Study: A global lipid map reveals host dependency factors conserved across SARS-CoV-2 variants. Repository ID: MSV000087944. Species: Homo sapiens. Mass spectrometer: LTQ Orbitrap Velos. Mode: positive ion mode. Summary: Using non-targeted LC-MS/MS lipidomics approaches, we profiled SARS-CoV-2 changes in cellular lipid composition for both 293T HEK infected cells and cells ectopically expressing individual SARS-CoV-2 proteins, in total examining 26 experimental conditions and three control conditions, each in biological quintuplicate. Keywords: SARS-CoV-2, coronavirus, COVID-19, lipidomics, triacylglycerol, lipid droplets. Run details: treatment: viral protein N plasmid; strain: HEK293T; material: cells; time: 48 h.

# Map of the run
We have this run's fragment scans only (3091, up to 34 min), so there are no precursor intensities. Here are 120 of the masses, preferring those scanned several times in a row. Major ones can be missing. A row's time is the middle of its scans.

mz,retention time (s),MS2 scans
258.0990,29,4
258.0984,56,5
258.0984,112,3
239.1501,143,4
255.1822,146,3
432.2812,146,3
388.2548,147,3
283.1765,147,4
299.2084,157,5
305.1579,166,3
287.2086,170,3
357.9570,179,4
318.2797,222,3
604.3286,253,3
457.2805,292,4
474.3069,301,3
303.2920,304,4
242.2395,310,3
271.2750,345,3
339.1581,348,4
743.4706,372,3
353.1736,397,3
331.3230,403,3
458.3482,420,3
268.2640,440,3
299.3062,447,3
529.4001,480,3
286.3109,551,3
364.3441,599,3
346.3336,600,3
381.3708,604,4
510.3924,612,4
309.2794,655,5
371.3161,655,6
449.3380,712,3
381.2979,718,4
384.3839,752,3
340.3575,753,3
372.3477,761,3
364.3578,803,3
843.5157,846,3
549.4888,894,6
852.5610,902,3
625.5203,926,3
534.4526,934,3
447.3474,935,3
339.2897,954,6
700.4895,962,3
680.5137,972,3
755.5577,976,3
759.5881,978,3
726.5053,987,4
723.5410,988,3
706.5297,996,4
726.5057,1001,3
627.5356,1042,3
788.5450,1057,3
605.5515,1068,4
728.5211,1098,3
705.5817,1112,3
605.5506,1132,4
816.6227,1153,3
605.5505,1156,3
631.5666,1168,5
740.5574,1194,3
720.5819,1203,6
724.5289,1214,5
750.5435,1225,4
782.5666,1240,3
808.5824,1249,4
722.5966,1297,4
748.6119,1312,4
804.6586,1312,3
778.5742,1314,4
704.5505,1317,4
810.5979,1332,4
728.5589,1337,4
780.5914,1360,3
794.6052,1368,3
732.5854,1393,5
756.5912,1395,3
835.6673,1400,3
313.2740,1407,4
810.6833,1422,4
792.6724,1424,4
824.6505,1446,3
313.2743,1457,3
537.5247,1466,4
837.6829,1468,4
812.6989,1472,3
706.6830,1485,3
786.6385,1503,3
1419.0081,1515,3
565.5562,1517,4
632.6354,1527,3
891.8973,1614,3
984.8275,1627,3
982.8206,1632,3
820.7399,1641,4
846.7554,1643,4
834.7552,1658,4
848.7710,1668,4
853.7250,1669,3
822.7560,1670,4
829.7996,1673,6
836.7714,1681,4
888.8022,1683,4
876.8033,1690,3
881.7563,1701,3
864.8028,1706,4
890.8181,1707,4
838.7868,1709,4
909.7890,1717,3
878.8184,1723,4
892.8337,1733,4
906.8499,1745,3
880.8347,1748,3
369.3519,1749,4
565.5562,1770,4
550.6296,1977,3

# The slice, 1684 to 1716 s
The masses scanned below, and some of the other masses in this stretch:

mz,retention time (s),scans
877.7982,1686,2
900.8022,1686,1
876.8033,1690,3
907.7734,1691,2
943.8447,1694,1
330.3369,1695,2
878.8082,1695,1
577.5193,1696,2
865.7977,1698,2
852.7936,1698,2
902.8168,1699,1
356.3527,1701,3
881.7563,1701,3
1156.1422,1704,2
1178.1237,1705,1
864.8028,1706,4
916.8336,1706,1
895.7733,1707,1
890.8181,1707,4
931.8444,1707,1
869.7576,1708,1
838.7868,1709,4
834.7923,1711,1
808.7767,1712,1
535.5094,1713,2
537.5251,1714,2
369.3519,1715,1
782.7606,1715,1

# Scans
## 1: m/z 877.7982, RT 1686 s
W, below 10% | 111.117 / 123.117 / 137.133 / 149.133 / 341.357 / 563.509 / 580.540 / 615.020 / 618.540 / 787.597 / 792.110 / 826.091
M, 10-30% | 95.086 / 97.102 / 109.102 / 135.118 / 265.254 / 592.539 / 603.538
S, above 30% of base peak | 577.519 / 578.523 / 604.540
Best ion formula, uncertain: C54H105N2O6+. This ion alone may not settle the call.
Annotated peaks:
- 95.086: C7H11+
- 97.102: C7H13+
- 109.102: C8H13+
- 111.117: C8H15+
- 123.117: C9H15+
- 135.118: C10H15+
- 137.133: C10H17+
- 149.133: C11H17+
- 577.519: C37H69O4+

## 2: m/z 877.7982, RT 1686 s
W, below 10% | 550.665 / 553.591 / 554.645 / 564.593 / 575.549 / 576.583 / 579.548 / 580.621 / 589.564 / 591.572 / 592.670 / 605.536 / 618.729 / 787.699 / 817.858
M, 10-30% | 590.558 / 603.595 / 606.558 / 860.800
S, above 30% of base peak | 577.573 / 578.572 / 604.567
The ion is C54H105N2O6+. This ion alone may not settle the call.

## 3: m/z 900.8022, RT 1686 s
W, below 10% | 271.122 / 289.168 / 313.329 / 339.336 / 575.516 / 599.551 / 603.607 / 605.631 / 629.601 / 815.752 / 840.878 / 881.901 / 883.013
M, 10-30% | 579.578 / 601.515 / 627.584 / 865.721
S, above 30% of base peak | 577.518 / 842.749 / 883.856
The ion is C57H106NO6+.

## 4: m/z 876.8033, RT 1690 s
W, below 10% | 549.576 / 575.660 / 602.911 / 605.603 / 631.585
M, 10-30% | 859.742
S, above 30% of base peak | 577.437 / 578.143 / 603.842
Best ion formula, uncertain: C55H106NO6+. Some main peaks are unassigned, so the spectrum may be mixed.

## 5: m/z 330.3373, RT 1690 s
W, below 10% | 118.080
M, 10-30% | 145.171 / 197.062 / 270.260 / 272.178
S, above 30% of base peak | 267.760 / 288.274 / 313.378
Best ion formula, uncertain: C20H44NO2+. Some main peaks are unassigned, so the spectrum may be mixed.

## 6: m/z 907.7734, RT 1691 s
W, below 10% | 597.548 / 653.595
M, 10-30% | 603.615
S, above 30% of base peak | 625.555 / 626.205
The ion is C57H104NaO6+. This scan alone may not settle the call.

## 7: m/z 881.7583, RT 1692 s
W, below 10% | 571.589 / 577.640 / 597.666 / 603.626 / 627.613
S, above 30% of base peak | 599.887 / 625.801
The ion is C55H102NaO6+. This scan alone may not settle the call. Some main peaks are unassigned, so the spectrum may be mixed.

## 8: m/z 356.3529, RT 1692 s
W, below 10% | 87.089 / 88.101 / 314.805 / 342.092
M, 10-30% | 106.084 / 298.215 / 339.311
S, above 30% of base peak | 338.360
Best ion formula, uncertain: C22H46NO2+. Some main peaks are unassigned, so the spectrum may be mixed.

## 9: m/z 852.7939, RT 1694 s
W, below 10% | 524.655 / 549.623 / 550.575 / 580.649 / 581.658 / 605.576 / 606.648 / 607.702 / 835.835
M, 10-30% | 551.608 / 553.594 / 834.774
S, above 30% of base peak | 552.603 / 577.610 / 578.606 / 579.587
Best ion formula, uncertain: C53H104NO6+. The selected precursor is its M+2 isotope peak.

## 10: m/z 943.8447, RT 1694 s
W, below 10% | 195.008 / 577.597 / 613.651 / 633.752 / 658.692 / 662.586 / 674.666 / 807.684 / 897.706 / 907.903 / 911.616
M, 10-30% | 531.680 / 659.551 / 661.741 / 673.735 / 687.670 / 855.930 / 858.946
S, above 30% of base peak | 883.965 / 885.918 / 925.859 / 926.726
Best ion formula, uncertain: C59H111N2O6+. This ion alone may not settle the call.

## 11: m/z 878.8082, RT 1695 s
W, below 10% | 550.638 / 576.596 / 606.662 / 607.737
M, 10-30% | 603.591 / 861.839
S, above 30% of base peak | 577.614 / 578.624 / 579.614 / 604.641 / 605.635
Best ion formula, uncertain: C55H106NO6+. The selected precursor is its M+2 isotope peak.

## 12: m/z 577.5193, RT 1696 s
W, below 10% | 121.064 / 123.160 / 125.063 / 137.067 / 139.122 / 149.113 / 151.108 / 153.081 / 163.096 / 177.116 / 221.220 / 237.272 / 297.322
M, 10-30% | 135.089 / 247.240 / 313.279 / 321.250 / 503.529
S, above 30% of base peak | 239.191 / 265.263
Best ion formula, uncertain: C37H69O4+. Some main peaks are unassigned, so the spectrum may be mixed.

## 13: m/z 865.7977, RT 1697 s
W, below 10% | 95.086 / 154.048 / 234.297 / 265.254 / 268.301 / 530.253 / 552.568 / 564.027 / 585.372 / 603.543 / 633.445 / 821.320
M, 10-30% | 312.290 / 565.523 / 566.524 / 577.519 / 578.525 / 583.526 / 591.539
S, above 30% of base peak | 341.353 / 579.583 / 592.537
Best ion formula, uncertain: C53H105N2O6+. This scan alone may not settle the call.
Annotated peaks:
- 95.086: C7H11+
- 265.254: C18H33O+
- 268.301: C18H38N+
- 312.290: C19H38NO2+
- 341.353: C21H45N2O+
- 577.519: C37H69O4+
- 579.583: C37H75N2O2+

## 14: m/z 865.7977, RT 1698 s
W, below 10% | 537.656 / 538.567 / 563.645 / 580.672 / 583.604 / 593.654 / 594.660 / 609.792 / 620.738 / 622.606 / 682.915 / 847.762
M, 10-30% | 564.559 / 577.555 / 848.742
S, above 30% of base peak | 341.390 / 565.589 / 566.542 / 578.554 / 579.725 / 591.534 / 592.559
Best ion formula, uncertain: C53H105N2O6+. This scan alone may not settle the call.

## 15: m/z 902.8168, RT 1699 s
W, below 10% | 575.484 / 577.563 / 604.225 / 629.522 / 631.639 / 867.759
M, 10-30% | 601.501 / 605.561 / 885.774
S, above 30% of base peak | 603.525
The ion is C57H108NO6+. Likely class: Glycerolipids. This scan alone may not settle the call.
Annotated peaks:
- 603.525: C38H69NO4+•
- 631.639: C43H83O2+

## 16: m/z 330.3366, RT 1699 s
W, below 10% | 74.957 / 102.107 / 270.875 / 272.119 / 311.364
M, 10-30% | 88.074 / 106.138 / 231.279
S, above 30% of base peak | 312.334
Best ion formula, uncertain: C20H44NO2+. Some main peaks are unassigned, so the spectrum may be mixed.

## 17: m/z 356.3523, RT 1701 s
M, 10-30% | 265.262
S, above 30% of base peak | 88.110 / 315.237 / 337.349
The ion is C22H46NO2+. Some main peaks are unassigned, so the spectrum may be mixed.

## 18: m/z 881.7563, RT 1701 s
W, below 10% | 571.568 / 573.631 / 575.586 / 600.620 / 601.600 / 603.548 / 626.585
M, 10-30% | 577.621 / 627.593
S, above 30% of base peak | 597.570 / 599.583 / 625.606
The ion is C55H102NaO6+. This scan alone may not settle the call.

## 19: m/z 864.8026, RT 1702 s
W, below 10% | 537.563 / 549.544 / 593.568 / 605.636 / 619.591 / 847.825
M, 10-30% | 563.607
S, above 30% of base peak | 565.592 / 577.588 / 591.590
Best ion formula, uncertain: C54H106NO6+.

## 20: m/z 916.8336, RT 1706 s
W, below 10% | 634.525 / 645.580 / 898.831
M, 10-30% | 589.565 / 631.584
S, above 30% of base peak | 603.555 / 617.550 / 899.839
Best ion formula, uncertain: C58H110NO6+.
Annotated peaks:
- 603.555: C36H75O6+
- 617.550: C40H73O4+

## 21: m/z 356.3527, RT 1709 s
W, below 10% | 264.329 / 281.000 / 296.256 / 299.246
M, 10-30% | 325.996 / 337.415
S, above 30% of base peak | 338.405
The ion is C22H46NO2+. Some main peaks are unassigned, so the spectrum may be mixed.

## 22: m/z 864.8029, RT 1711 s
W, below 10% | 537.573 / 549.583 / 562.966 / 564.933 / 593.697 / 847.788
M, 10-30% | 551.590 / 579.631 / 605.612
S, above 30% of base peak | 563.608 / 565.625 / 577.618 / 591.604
Best ion formula, uncertain: C54H106NO6+.

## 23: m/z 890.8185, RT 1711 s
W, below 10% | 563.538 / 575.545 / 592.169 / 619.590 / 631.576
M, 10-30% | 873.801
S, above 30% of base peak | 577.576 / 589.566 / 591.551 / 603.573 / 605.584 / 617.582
Best ion formula, uncertain: C56H108NO6+.

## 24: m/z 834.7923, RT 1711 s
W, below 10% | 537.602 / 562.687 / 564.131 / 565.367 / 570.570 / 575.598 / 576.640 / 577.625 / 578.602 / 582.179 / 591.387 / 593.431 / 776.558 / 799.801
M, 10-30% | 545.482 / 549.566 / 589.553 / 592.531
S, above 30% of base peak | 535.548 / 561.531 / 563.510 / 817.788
Best ion formula, uncertain: C53H104NO5+.

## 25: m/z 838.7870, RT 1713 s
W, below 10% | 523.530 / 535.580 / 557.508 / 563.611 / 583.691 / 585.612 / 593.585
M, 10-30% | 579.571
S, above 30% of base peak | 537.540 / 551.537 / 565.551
Best ion formula, uncertain: C52H104NO6+. This scan alone may not settle the call.

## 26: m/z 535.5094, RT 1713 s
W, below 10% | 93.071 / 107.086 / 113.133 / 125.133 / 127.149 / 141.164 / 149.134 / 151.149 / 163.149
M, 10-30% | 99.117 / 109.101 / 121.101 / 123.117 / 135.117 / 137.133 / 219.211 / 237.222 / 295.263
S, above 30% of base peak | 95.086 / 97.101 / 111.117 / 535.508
Best ion formula, uncertain: C35H67O3+.
Annotated peaks:
- 95.086: C7H11+
- 97.101: C7H13+
- 99.117: C7H15+
- 107.086: C8H11+
- 109.101: C8H13+
- 111.117: C8H15+
- 113.133: C8H17+
- 121.101: C9H13+
- 123.117: C9H15+
- 125.133: C9H17+
- 135.117: C10H15+
- 137.133: C10H17+
- 141.164: C10H21+
- 149.134: C11H17+
- 219.211: C16H27+
- 237.222: C16H29O+
- 295.263: C19H35O2+
- 535.508: precursor

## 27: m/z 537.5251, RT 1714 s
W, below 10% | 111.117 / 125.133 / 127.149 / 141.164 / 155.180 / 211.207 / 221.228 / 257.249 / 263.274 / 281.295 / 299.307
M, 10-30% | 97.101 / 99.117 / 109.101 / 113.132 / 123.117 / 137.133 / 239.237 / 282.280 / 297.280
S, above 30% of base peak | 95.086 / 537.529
Formula candidates: C35H69O3+, score 0.83. Top candidate: [M+H]+ of C35H68O3. Assuming C35H69O3+: peaks explained: 297.280 C19H37O2+, 263.274 C19H35+, 257.249 C16H33O2+, 239.237 C16H31O+, 221.228 C16H29+, 155.180 C11H23+, 141.164 C10H21+, 137.133 C10H17+, 127.149 C9H19+, 125.133 C9H17+, 123.117 C9H15+, 113.132 C8H17+, 111.117 C8H15+, 109.101 C8H13+, 99.117 C7H15+, 97.101 C7H13+, 95.086 C7H11+.

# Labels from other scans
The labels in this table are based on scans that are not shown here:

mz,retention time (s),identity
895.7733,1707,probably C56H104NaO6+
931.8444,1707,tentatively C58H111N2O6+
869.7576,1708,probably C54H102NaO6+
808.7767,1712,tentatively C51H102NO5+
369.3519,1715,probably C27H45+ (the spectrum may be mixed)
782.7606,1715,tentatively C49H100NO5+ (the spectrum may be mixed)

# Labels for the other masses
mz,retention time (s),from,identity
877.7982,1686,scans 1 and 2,tentatively C54H105N2O6+
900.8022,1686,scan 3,probably C57H106NO6+
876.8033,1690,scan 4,tentatively C55H106NO6+ (the spectrum may be mixed)
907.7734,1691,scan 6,probably C57H104NaO6+
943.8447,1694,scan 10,tentatively C59H111N2O6+
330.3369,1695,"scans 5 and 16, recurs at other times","tentatively C20H44NO2+ (the spectrum may be mixed) (perhaps background, or a peak's tail)"
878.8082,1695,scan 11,perhaps an isotope peak of C55H106NO6+
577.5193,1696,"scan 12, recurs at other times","tentatively C37H69O4+ (the spectrum may be mixed) (perhaps background, or a peak's tail)"
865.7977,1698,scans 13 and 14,tentatively C53H105N2O6+
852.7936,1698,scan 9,perhaps an isotope peak of C53H104NO6+
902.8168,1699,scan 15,probably C57H108NO6+
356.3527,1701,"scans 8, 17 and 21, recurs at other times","tentatively C22H46NO2+ (the spectrum may be mixed) (perhaps background, or a peak's tail)"
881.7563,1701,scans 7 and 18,probably C55H102NaO6+ (the spectrum may be mixed)
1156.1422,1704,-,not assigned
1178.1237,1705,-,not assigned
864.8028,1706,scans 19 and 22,tentatively C54H106NO6+
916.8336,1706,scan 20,tentatively C58H110NO6+
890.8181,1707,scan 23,tentatively C56H108NO6+
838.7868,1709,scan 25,tentatively C52H104NO6+
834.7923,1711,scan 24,tentatively C53H104NO5+
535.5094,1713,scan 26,tentatively C35H67O3+
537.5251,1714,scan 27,not assigned